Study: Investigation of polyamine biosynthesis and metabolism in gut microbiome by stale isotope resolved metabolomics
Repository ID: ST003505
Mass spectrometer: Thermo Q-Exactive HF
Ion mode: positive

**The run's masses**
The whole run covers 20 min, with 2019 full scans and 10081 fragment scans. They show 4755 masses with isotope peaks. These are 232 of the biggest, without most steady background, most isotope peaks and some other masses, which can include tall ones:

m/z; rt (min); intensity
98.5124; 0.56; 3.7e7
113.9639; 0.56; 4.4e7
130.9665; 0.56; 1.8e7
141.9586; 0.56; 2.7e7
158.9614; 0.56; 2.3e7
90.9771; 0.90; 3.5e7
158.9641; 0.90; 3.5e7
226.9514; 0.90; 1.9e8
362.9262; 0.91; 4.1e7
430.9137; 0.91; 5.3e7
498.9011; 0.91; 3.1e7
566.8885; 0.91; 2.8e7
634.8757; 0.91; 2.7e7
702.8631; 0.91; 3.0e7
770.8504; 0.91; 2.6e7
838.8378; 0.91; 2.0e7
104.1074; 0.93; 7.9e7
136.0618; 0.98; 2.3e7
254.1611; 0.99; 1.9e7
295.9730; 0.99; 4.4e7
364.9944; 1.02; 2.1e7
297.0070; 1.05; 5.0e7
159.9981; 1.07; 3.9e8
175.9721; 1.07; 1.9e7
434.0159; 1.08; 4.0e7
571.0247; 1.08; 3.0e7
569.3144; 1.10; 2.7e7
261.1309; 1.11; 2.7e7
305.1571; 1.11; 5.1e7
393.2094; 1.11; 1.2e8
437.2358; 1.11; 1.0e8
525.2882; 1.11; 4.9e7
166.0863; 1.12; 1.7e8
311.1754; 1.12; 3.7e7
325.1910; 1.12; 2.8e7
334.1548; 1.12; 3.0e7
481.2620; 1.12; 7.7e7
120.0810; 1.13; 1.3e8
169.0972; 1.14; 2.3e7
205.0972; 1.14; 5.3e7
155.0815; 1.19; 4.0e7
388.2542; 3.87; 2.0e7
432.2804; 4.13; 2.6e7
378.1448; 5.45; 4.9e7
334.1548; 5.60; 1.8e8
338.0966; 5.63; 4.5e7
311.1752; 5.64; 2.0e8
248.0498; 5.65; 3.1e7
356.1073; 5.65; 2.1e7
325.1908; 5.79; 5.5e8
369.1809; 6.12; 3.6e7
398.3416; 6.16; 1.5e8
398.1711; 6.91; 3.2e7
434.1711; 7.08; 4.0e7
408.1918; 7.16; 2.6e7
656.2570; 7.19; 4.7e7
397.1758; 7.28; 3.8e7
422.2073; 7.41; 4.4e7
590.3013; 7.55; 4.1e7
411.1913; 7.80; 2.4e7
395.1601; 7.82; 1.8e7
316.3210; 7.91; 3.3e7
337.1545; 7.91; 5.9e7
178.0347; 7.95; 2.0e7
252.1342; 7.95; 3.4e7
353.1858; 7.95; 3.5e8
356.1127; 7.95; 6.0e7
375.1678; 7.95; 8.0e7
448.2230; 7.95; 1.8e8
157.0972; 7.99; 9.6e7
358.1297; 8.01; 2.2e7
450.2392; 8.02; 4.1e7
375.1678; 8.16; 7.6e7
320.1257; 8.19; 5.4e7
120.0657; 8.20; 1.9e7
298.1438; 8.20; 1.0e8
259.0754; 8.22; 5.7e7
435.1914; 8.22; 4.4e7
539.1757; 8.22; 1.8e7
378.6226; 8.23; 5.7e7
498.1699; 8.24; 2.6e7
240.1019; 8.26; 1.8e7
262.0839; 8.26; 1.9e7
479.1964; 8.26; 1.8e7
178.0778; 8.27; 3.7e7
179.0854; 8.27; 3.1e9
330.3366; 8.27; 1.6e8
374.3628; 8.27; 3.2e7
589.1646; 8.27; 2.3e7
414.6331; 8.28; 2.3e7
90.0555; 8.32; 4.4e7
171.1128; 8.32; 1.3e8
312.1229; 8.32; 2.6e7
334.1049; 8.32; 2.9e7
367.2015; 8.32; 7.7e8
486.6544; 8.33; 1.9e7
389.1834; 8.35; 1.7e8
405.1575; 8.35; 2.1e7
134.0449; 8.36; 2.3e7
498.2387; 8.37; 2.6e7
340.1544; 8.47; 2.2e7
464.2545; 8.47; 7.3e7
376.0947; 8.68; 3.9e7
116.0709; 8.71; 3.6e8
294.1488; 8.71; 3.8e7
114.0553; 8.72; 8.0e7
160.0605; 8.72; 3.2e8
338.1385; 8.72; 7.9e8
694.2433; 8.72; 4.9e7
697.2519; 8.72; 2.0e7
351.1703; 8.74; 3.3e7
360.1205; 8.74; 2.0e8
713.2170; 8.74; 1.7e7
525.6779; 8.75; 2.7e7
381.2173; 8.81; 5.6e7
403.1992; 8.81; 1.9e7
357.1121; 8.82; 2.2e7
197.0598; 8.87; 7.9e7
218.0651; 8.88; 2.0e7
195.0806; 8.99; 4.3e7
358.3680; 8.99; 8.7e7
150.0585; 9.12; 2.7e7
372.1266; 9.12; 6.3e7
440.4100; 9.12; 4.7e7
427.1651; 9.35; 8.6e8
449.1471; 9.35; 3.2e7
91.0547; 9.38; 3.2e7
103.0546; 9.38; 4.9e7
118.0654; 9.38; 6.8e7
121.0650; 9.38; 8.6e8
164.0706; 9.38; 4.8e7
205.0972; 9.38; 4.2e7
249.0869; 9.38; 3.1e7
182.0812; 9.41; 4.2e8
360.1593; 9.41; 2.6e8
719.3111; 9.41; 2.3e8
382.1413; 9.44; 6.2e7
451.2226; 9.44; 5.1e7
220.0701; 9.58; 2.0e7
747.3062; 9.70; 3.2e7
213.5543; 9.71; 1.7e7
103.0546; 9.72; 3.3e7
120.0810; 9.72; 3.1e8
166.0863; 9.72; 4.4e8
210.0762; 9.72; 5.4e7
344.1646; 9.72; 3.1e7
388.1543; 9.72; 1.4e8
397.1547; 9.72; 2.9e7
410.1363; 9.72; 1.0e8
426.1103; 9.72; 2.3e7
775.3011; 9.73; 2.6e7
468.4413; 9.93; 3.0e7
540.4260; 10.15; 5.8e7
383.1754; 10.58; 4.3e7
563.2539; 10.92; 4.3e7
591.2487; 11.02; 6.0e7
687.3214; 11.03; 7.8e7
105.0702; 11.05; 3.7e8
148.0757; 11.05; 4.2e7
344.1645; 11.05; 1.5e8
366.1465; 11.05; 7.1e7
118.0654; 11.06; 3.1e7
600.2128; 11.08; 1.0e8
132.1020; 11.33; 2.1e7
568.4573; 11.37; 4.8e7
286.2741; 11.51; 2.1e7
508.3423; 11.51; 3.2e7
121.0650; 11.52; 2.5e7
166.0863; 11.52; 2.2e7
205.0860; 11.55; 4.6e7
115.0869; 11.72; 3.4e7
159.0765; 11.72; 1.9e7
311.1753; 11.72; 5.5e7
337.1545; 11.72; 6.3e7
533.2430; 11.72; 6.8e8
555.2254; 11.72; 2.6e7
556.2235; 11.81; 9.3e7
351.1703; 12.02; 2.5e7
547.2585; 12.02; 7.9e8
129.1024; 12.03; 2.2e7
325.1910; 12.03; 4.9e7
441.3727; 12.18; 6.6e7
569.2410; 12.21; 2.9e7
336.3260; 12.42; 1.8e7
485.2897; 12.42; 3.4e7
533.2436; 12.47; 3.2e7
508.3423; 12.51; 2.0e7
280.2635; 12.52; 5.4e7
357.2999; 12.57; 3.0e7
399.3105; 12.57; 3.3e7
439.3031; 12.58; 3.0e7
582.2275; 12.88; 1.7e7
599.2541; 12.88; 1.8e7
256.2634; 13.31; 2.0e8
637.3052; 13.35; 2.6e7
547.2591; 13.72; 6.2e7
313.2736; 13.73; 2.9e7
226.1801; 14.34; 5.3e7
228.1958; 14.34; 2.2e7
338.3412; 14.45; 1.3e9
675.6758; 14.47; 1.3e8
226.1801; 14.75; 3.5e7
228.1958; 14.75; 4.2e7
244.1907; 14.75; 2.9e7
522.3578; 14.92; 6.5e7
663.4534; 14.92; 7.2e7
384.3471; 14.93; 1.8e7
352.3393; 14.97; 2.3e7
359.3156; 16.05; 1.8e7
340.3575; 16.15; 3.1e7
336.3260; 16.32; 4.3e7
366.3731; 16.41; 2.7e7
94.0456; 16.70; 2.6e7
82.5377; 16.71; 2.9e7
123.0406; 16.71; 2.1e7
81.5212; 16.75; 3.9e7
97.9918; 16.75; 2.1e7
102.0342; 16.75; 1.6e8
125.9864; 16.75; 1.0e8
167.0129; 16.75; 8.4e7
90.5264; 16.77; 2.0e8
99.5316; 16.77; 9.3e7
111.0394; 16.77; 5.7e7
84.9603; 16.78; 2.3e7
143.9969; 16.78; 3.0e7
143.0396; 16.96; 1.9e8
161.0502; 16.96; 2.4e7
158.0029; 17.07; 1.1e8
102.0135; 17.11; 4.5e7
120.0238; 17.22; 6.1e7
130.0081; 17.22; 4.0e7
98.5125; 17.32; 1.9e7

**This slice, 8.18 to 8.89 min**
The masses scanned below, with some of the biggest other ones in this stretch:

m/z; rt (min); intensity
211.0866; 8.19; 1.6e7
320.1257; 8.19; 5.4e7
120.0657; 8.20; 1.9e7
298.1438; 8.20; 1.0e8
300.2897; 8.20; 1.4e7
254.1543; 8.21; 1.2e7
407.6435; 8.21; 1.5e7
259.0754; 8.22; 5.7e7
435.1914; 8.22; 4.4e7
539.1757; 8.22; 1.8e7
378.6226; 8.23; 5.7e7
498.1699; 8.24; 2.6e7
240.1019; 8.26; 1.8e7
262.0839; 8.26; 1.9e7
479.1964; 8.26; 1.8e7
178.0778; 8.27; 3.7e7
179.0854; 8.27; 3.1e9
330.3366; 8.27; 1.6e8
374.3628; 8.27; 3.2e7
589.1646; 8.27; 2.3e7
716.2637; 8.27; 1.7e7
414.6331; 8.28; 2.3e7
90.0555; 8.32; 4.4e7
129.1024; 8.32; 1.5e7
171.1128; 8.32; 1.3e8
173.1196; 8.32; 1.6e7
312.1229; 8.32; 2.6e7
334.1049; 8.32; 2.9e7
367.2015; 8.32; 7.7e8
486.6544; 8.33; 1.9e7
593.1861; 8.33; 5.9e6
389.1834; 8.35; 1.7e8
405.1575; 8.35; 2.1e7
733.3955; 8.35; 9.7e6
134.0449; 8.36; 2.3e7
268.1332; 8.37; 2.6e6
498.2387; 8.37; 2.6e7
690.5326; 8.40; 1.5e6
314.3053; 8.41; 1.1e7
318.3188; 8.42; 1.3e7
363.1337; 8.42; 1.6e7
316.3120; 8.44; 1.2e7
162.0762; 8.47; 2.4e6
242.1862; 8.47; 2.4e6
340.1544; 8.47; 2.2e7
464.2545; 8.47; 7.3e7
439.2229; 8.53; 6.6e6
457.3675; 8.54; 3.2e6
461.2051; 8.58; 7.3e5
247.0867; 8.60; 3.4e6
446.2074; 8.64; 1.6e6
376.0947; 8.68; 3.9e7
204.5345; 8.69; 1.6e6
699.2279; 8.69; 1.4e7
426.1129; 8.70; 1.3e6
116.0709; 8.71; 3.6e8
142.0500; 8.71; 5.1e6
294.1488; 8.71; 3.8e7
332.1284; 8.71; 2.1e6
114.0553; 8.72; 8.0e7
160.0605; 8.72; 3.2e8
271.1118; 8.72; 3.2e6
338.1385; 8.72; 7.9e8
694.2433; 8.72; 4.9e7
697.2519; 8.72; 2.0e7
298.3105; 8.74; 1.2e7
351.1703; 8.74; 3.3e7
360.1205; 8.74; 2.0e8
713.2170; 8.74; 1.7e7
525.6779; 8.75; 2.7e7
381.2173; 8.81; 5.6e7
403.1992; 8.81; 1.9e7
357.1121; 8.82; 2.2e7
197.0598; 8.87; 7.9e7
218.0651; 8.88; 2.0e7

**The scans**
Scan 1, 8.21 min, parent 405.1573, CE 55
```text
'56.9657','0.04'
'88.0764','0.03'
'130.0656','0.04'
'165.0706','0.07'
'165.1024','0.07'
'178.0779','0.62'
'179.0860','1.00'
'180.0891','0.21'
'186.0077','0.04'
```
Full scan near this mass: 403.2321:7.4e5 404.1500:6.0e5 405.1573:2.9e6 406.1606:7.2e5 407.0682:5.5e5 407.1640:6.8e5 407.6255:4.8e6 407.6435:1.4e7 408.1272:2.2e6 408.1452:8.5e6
Likely formula C22H26N2O3 ([M+K]+, ion C22H26KN2O3+). Likely class: Fluorenes. Another ion of the same compound would help confirm this.
Peak assignments: 165.0706 C13H9+; 165.1024 C9H13N2O+; 178.0779 C14H10+•; 179.0860 C14H11+

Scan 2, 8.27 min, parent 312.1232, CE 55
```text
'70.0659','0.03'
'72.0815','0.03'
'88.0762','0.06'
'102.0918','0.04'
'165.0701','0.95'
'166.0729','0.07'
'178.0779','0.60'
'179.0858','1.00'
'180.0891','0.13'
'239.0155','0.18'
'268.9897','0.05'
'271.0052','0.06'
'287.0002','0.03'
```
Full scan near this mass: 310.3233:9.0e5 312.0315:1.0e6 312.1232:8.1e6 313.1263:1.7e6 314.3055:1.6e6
Best ion formula, uncertain: C18H18NO4+.
Peak assignments: 165.0701 C13H9+; 178.0779 C14H10+•; 179.0858 C14H11+

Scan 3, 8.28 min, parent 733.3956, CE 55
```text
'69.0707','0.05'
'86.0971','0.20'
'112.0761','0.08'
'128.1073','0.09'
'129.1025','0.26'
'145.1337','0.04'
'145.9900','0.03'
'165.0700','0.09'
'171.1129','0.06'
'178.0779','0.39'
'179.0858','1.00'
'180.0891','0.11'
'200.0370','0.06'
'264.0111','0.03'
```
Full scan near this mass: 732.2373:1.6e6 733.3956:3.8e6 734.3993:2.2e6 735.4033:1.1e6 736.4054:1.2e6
Elutes with scan 1, and together they fit one molecule, C22H26N2O3, as [M+K]+ there and [2M+H]+ here. The ion is then C44H53N4O6+.
Peak assignments: 69.0707 C5H9+; 86.0971 C5H12N+; 112.0761 C6H10NO+; 128.1073 C7H14NO+; 129.1025 C6H13N2O+; 145.1337 C7H17N2O+; 165.0700 C13H9+; 171.1129 C8H15N2O2+; 178.0779 C14H10+•; 179.0858 C14H11+

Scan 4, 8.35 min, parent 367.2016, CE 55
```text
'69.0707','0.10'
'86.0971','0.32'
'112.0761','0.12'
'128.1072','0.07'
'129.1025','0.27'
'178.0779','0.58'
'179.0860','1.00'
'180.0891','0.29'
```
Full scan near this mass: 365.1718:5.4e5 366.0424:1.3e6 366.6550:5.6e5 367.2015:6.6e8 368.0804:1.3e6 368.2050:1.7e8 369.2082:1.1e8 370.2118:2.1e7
Comes out with scan 1, and the two masses fit one molecule, C22H26N2O3, as [M+K]+ there and [M+H]+ here. That would make the ion C22H27N2O3+.
Structure candidates for C22H26N2O3 [M+H]+, most likely first: CC(=O)NCCCCCNC(=O)OCC1c2ccccc2-c2ccccc21 (in silico): 0.22; none of these: 0.78
Peak assignments: 69.0707 C5H9+; 86.0971 C5H12N+; 112.0761 C6H10NO+; 128.1072 C7H14NO+; 129.1025 C6H13N2O+; 178.0779 C14H10+•; 179.0860 C14H11+

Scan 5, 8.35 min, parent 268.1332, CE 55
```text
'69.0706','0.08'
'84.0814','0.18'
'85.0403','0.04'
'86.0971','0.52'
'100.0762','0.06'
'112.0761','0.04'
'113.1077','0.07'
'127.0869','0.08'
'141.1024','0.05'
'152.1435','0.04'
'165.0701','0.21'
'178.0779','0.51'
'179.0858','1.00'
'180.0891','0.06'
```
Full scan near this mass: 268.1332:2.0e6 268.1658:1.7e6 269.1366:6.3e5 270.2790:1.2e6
Best ion formula, uncertain: C17H18NO2+.
Peak assignments: 69.0706 C5H9+; 84.0814 C5H10N+; 86.0971 C5H12N+; 100.0762 C5H10NO+; 165.0701 C13H9+; 178.0779 C14H10+•; 179.0858 C14H11+ (C3H7NO2 lost)

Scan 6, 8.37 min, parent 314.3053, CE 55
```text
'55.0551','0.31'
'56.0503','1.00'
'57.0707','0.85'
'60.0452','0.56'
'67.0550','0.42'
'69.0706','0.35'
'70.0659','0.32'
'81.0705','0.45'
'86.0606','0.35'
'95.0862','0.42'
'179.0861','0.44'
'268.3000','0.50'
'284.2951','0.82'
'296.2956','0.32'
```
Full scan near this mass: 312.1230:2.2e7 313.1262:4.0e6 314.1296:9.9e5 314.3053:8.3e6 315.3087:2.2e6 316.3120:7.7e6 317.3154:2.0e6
Ion formula C19H40NO2+; adduct and structure open.
Peak assignments: 55.0551 C4H7+; 56.0503 C3H6N+; 57.0707 C4H9+; 60.0452 C2H6NO+; 67.0550 C5H7+; 69.0706 C5H9+; 70.0659 C4H8N+; 81.0705 C6H9+; 86.0606 C4H8NO+; 95.0862 C7H11+; 268.3000 C18H38N+ (CH2O2 lost); 284.2951 C18H38NO+ (CH2O lost); 296.2956 C19H38NO+ (H2O lost)

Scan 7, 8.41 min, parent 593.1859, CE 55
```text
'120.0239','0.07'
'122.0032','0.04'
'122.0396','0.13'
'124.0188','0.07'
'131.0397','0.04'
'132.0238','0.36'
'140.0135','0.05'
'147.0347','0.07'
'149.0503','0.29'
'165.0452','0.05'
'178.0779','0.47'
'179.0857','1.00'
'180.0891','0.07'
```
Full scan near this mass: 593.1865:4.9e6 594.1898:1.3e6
No formula scored well. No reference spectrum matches.

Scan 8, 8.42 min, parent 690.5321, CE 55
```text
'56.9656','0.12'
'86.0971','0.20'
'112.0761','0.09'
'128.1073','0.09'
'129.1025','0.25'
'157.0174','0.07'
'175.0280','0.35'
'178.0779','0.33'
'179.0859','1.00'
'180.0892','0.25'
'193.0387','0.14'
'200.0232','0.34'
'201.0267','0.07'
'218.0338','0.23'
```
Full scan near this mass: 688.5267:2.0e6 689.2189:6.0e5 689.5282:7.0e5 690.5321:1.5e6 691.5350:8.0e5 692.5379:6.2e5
Fragments with one fitting formula: 129.1025 C6H13N2O+, 128.1073 C7H14NO+, 112.0761 C6H10NO+, 86.0971 C5H12N+. Possible markers: 86.0971 (leucine or isoleucine immonium). No formula scored well. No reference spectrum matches.

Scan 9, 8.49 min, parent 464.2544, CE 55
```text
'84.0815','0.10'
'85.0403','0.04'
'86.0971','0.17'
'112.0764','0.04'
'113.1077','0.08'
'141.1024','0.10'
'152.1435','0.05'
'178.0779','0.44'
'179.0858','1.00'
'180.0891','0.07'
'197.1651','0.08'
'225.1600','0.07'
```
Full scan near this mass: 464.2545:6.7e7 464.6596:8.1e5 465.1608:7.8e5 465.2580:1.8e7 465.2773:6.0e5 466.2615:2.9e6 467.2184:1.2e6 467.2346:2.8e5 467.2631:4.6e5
Best ion formula, uncertain: C27H34N3O4+.
Peak assignments: 84.0815 C5H10N+; 86.0971 C5H12N+; 113.1077 C6H13N2+; 141.1024 C7H13N2O+; 152.1435 C10H18N+; 178.0779 C14H10+•; 179.0858 C14H11+; 197.1651 C11H21N2O+; 225.1600 C12H21N2O2+

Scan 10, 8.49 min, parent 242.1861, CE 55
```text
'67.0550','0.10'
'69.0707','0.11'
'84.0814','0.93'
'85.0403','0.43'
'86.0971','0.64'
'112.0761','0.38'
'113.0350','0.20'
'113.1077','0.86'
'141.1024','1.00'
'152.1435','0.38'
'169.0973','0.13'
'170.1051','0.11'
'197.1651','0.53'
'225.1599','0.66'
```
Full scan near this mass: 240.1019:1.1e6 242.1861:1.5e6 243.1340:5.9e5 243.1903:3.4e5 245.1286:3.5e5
Likely formula C12H23N3O2 ([M+H]+, ion C12H24N3O2+). Likely class: Carboxylic acids and derivatives.
Structure candidates for C12H23N3O2 [M+H]+, most likely first: 3-(4-aminobutyl)-6-(2-methylpropyl)piperazine-2,5-dione, CC(C)CC1NC(=O)C(CCCCN)NC1=O: 0.27; 3-(4-aminobutyl)-6-[(2S)-butan-2-yl]piperazine-2,5-dione, CCC(C)C1NC(=O)C(CCCCN)NC1=O (in silico): 0.08; none of these: 0.65
Peak assignments: 67.0550 C5H7+; 69.0707 C5H9+; 84.0814 C5H10N+; 85.0403 C3H5N2O+; 86.0971 C5H12N+; 112.0761 C6H10NO+; 113.0350 C4H5N2O2+; 113.1077 C6H13N2+; 141.1024 C7H13N2O+; 152.1435 C10H18N+ (C2H6N2O2 lost); 169.0973 C8H13N2O2+ (C4H11N lost); 197.1651 C11H21N2O+ (CH3NO lost); 225.1599 C12H21N2O2+ (NH3 lost)

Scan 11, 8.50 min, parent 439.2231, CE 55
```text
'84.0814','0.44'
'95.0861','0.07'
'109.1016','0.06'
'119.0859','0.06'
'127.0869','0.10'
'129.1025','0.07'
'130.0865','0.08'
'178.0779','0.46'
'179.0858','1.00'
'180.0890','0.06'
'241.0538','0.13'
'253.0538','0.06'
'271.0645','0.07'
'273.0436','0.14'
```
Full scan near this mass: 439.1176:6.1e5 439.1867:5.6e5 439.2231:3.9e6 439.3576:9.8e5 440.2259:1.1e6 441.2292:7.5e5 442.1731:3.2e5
Likely formula C25H30N2O5 ([M+H]+, ion C25H31N2O5+). Likely class: Fluorenes.
Peak assignments: 84.0814 C5H10N+; 95.0861 C7H11+; 109.1016 C8H13+; 119.0859 C9H11+; 127.0869 C6H11N2O+; 129.1025 C6H13N2O+; 130.0865 C6H12NO2+; 178.0779 C14H10+•; 179.0858 C14H11+

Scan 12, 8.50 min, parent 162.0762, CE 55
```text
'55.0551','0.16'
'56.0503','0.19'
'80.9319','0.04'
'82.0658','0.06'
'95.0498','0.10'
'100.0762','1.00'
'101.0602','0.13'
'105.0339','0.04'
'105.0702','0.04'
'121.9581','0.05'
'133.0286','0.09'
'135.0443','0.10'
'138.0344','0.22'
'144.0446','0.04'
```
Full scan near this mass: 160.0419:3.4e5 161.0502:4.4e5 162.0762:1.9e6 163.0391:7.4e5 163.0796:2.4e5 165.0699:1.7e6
Likely formula C6H11NO4 ([M+H]+, ion C6H12NO4+).
Structure candidates for C6H11NO4 [M+H]+, most likely first: 5-(carboxyamino)pentanoic acid, O=C(O)CCCCNC(=O)O: 0.18; none of these: 0.82
Peak assignments: 55.0551 C4H7+; 56.0503 C3H6N+; 82.0658 C5H8N+ (CH4O4 lost); 100.0762 C5H10NO+ (CH2O3 lost); 101.0602 C5H9O2+ (CH3NO2 lost)

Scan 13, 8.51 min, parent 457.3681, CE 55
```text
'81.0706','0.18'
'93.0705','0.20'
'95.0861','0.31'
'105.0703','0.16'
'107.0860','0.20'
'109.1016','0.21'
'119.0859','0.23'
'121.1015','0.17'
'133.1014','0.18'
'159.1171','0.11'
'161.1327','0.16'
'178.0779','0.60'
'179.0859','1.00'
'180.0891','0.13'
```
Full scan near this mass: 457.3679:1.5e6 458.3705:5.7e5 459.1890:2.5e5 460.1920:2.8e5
Ion formula C30H49O3+; adduct and structure open. Likely class: Prenol lipids.
Peak assignments: 81.0706 C6H9+; 93.0705 C7H9+; 95.0861 C7H11+; 105.0703 C8H9+; 107.0860 C8H11+; 109.1016 C8H13+; 119.0859 C9H11+; 121.1015 C9H13+; 133.1014 C10H13+; 159.1171 C12H15+; 161.1327 C12H17+; 178.0779 C14H10+•; 179.0859 C14H11+

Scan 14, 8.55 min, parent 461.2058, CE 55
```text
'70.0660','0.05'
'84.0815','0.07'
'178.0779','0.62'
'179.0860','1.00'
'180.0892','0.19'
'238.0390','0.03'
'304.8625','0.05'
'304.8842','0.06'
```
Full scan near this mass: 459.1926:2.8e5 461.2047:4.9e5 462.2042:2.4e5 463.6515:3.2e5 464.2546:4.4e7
Appears at about the same time as scan 11, and together they fit one molecule, C25H30N2O5, as [M+H]+ there and [M+Na]+ here. So this ion is probably C25H30N2NaO5+.
Peak assignments: 70.0660 C4H8N+; 84.0815 C5H10N+; 178.0779 C14H10+•; 179.0860 C14H11+

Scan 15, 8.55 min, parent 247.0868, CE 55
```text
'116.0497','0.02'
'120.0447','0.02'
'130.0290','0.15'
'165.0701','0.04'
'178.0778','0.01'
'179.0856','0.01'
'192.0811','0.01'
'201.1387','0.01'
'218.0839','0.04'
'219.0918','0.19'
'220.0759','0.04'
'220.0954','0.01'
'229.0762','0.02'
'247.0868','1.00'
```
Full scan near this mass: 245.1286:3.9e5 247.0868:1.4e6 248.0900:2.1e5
Likely formula C16H10N2O ([M+H]+, ion C16H11N2O+).
Structure candidates for C16H10N2O [M+H]+, most likely first: O=C1C(=C2C=Nc3ccccc32)Nc2ccccc21 (in silico): 0.11; 2-(1H-indol-2-yl)indol-3-one, O=C1C(c2cc3ccccc3[nH]2)=Nc2ccccc21: 0.05; 2-(3-phenyl-1,2-oxazol-5-yl)benzonitrile, N#Cc1ccccc1-c1cc(-c2ccccc2)no1: 0.04; none of these: 0.80
Peak assignments: 116.0497 C8H6N+; 120.0447 C7H6NO+; 165.0701 C13H9+ (C3H2N2O lost); 179.0856 C14H11+ (C2N2O lost); 192.0811 C14H10N+ (C2HNO lost); 218.0839 C15H10N2+•; 219.0918 C15H11N2+ (CO lost); 220.0759 C15H10NO+ (HCN lost); 229.0762 C16H9N2+ (H2O lost); 247.0868 precursor

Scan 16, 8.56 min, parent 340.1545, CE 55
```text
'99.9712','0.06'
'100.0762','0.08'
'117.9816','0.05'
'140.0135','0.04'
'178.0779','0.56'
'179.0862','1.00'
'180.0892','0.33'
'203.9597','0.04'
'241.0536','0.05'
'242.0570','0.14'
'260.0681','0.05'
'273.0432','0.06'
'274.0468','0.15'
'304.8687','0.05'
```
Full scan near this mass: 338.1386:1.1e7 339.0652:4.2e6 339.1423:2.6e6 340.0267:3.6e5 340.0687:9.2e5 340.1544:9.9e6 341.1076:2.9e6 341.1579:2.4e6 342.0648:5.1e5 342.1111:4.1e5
Ion formula C20H22NO4+; adduct and structure open. Likely class: Fluorenes.
Peak assignments: 100.0762 C5H10NO+; 178.0779 C14H10+•; 179.0862 C14H11+

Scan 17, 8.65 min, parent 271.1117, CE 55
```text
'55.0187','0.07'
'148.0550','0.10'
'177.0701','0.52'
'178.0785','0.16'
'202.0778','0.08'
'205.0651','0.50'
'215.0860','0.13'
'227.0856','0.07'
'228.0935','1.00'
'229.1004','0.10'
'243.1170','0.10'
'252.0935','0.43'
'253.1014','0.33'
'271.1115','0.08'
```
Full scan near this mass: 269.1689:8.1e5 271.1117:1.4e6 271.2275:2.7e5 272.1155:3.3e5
Best ion formula, uncertain: C20H15O+.
Peak assignments: 55.0187 C3H3O+; 177.0701 C14H9+ (C6H6O lost); 178.0785 C14H10+•; 205.0651 C15H9O+ (C5H6 lost); 215.0860 C17H11+ (C3H4O lost); 227.0856 C18H11+ (C2H4O lost); 228.0935 C18H12+•; 243.1170 C19H15+ (CO lost); 252.0935 C20H12+•; 253.1014 C20H13+ (H2O lost); 271.1115 precursor

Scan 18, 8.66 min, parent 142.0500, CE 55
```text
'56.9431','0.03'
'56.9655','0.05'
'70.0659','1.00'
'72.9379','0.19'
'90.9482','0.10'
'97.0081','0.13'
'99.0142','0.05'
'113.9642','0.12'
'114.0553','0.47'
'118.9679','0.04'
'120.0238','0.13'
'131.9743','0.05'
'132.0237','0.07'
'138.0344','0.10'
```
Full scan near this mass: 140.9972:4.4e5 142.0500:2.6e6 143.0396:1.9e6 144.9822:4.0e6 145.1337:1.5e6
Ion formula C6H8NO3+; adduct and structure open.
Structure candidates, most likely first: pyrrolidine-1,2-dicarboxylic acid, O=C(O)C1CCCN1C(=O)O as [M+H-H2O]+: 0.19; 5,6,7,7a-tetrahydropyrrolo[1,2-c][1,3]oxazole-1,3-dione, O=C1OC(=O)N2CCCC12 as [M+H]+: 0.05; none of these: 0.76
Peak assignments: 70.0659 C4H8N+ (C2O3 lost); 114.0553 C5H8NO2+ (CO lost)

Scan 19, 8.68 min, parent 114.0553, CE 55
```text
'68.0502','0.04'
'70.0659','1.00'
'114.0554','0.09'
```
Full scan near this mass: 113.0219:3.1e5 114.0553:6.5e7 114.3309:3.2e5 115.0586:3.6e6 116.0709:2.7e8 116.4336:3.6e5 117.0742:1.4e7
Ion formula C5H8NO2+; adduct and structure open. Possibly formed in the source.
Peak assignments: 68.0502 C4H6N+ (CH2O2 lost); 70.0659 C4H8N+ (CO2 lost); 114.0554 precursor

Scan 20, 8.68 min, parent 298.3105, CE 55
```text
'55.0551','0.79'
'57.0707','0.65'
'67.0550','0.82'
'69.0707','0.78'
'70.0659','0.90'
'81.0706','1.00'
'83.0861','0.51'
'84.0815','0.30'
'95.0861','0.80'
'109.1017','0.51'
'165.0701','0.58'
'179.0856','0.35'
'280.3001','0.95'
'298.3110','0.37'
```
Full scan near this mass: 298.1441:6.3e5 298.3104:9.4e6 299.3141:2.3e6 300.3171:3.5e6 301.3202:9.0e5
Likely formula C19H39NO ([M+H]+, ion C19H40NO+).
Peak assignments: 55.0551 C4H7+; 57.0707 C4H9+; 67.0550 C5H7+; 69.0707 C5H9+; 70.0659 C4H8N+; 81.0706 C6H9+; 83.0861 C6H11+; 84.0815 C5H10N+; 95.0861 C7H11+; 109.1017 C8H13+; 280.3001 C19H38N+ (H2O lost); 298.3110 precursor

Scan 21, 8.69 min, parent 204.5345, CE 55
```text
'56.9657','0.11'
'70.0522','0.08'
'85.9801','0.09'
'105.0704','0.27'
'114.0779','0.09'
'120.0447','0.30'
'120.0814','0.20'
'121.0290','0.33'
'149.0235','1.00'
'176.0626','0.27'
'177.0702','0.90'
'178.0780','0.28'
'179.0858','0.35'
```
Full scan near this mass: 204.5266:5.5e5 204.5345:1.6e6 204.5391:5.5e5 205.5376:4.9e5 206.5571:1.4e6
No formula scored well. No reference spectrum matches.

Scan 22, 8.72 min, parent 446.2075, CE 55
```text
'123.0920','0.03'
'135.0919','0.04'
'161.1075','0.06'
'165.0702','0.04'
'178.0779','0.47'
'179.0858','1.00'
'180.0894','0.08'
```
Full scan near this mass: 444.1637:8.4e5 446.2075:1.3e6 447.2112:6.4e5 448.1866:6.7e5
Best ion formula, uncertain: C26H28N3O4+.
Peak assignments: 135.0919 C8H11N2+; 161.1075 C10H13N2+; 178.0779 C14H10+•; 179.0858 C14H11+

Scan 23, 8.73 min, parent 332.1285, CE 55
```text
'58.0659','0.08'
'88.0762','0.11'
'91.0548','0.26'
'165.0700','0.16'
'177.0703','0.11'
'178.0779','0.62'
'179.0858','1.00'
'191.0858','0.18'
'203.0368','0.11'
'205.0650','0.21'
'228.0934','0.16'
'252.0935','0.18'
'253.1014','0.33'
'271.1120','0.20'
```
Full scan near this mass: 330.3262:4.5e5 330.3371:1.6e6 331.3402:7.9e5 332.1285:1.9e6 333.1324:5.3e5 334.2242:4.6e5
Tentative formulas, best first: C21H18NO3+ 0.83. Under C21H18NO3+: fragment formulas: 271.1120 C20H15O+, 253.1014 C20H13+, 205.0650 C15H9O+, 191.0858 C15H11+, 179.0858 C14H11+, 177.0703 C14H9+, 165.0700 C13H9+, 91.0548 C7H7+, 58.0659 C3H8N+. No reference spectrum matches.

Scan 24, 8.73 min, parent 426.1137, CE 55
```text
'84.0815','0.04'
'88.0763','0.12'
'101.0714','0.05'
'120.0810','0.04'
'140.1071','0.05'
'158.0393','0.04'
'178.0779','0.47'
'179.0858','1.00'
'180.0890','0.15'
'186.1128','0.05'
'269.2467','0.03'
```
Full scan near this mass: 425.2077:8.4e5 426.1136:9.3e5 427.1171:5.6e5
Fragments with one fitting formula: 140.1071 C8H14NO+, 88.0763 C4H10NO+. No formula scored well. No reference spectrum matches.

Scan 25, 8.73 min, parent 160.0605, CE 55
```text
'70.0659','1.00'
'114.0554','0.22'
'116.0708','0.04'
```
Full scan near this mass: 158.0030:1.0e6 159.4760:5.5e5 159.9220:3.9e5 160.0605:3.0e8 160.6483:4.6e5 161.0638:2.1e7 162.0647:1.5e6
Likely formula C6H9NO4 ([M+H]+, ion C6H10NO4+). Likely class: Carboxylic acids and derivatives.
Structure candidates for C6H9NO4 [M+H]+, most likely first: pyrrolidine-1,2-dicarboxylic acid, O=C(O)C1CCCN1C(=O)O: 0.43; O=COC(=O)OC1CCCN1 (in silico): 0.03; none of these: 0.54
Peak assignments: 70.0659 C4H8N+ (C2H2O4 lost); 114.0554 C5H8NO2+ (CH2O2 lost)

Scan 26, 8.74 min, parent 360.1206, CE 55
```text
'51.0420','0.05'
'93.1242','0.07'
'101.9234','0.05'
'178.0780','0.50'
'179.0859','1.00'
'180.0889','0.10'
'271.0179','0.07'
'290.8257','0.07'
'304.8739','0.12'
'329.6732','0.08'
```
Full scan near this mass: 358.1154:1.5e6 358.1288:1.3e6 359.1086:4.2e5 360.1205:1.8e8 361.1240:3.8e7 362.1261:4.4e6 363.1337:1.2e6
Likely formula C20H19NO4 ([M+Na]+, ion C20H19NNaO4+). Likely class: Fluorenes. Another ion of the same compound would help confirm this.
Peak assignments: 178.0780 C14H10+•; 179.0859 C14H11+

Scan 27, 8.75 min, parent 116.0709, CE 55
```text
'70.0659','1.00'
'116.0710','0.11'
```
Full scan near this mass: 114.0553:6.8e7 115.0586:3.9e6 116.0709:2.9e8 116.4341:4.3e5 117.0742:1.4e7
C5H9NO2, seen as [M+H]+; assigned to Proline, O=C(O)C1CCCN1.
Structure candidates for C5H9NO2 [M+H]+, most likely first: Proline, O=C(O)C1CCCN1: 0.92; none of these: 0.08
Peak assignments: 70.0659 C4H8N+ pyrrolinium (proline/pyrrolidine immonium); 116.0710 precursor

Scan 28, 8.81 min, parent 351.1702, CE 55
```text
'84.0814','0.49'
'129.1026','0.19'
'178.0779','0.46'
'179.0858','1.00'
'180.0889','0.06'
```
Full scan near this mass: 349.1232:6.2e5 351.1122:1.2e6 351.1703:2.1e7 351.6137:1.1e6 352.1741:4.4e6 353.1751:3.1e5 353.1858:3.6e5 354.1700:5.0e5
Likely formula C21H22N2O3 ([M+H]+, ion C21H23N2O3+). Likely class: Fluorenes.
Structure candidates, most likely first: 9H-fluoren-9-ylmethyl N-[(3S)-2-oxoazepan-3-yl]carbamate, O=C(NC1CCCCNC1=O)OCC1c2ccccc2-c2ccccc21 as [M+H]+: 0.43; Fmoc-Lys-OH, NCCCCC(NC(=O)OCC1c2ccccc2-c2ccccc21)C(=O)O as [M+H-H2O]+: 0.16; none of these: 0.41
Peak assignments: 84.0814 C5H10N+; 129.1026 C6H13N2O+; 178.0779 C14H10+•; 179.0858 C14H11+

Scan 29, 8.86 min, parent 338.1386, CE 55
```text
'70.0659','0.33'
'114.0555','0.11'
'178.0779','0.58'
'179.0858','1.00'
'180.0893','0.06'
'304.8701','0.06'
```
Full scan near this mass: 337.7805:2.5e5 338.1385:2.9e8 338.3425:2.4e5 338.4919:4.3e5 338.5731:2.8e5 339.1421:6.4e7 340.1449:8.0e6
Appears at about the same time as scan 26, and the two masses fit one molecule, C20H19NO4, as [M+Na]+ there and [M+H]+ here. So this ion is probably C20H20NO4+.
Peak assignments: 70.0659 C4H8N+; 114.0555 C5H8NO2+; 178.0779 C14H10+•; 179.0858 C14H11+

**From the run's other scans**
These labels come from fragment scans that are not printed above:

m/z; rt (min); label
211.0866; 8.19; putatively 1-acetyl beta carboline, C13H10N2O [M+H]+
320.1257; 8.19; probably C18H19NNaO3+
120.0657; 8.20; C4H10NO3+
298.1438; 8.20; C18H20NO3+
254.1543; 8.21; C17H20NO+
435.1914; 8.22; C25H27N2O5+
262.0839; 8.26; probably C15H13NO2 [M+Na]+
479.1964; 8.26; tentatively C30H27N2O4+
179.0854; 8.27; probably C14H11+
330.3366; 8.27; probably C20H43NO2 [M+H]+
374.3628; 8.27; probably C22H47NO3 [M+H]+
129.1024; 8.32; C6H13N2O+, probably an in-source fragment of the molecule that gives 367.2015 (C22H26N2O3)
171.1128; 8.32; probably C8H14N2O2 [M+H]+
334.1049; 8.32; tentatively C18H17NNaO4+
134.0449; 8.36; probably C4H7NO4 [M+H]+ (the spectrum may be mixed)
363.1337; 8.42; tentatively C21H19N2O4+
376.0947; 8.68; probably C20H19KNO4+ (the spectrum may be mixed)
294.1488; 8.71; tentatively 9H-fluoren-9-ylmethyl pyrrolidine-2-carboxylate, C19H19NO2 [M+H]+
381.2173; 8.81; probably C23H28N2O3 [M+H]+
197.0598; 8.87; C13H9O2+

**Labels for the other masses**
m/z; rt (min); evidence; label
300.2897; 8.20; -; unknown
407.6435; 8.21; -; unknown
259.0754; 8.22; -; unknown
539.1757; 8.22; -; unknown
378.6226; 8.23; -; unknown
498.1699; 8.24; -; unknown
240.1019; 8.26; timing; probably [M+H]+ of the molecule that gives 262.0839 (C15H13NO2)
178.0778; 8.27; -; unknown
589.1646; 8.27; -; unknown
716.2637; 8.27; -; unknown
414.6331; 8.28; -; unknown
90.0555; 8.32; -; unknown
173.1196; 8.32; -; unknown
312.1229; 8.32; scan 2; tentatively C18H18NO4+
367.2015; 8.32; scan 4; probably C22H26N2O3 [M+H]+
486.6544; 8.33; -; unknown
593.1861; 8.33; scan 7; unknown
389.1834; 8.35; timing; probably [M+Na]+ of the molecule that gives 367.2015 (C22H26N2O3)
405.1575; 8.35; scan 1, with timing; probably [M+K]+ of the molecule that gives 367.2015 (C22H26N2O3)
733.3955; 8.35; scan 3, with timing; probably [2M+H]+ of the molecule that gives 367.2015 (C22H26N2O3)
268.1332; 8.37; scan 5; tentatively C17H18NO2+
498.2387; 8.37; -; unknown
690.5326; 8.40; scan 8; unknown
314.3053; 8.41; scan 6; C19H40NO2+
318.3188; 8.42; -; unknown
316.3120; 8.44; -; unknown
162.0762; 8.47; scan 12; probably C6H11NO4 [M+H]+
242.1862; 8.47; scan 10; probably C12H23N3O2 [M+H]+
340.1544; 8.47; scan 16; C20H22NO4+
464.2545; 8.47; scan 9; tentatively C27H34N3O4+
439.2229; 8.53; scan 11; probably C25H30N2O5 [M+H]+
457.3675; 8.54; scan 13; C30H49O3+
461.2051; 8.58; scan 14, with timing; probably [M+Na]+ of the molecule that gives 439.2229 (C25H30N2O5)
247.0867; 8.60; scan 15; probably C16H10N2O [M+H]+
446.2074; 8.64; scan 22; tentatively C26H28N3O4+
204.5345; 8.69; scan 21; unknown
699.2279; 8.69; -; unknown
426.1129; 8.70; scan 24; unknown
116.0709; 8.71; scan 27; Proline, C5H9NO2 [M+H]+
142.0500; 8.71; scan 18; C6H8NO3+
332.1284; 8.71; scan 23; unknown
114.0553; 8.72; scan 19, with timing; C5H8NO2+, probably an in-source fragment of the molecule that gives 160.0605 (C6H9NO4)
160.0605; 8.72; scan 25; probably C6H9NO4 [M+H]+
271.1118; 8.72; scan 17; tentatively C20H15O+
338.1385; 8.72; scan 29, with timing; probably [M+H]+ of the molecule that gives 360.1205 (C20H19NO4)
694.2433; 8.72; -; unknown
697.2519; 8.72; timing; probably [2M+Na]+ of the molecule that gives 360.1205 (C20H19NO4)
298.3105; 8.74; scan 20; probably C19H39NO [M+H]+
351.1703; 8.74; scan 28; probably C21H22N2O3 [M+H]+
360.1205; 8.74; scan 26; probably C20H19NO4 [M+Na]+
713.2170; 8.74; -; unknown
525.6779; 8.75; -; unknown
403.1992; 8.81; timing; probably [M+Na]+ of the molecule that gives 381.2173 (C23H28N2O3)
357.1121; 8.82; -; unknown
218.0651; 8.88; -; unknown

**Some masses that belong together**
- At 8.26 min, 2 masses probably come from one molecule, C15H13NO2: 262.0839 [M+Na]+ and 240.1019 [M+H]+.
- At 8.32 min, 5 masses probably come from one molecule, C22H26N2O3: 367.2015 [M+H]+, 389.1834 [M+Na]+, 405.1575 [M+K]+, 733.3955 [2M+H]+ and 129.1024 fragment.
- At 8.53 min, 2 masses probably come from one molecule, C25H30N2O5: 439.2229 [M+H]+ and 461.2051 [M+Na]+.
- At 8.72 min, 2 masses probably come from one molecule, C6H9NO4: 160.0605 [M+H]+ and 114.0553 fragment.
- At 8.74 min, 3 masses probably come from one molecule, C20H19NO4: 360.1205 [M+Na]+, 338.1385 [M+H]+ and 697.2519 [2M+Na]+.
- At 8.81 min, 2 masses probably come from one molecule, C23H28N2O3: 381.2173 [M+H]+ and 403.1992 [M+Na]+.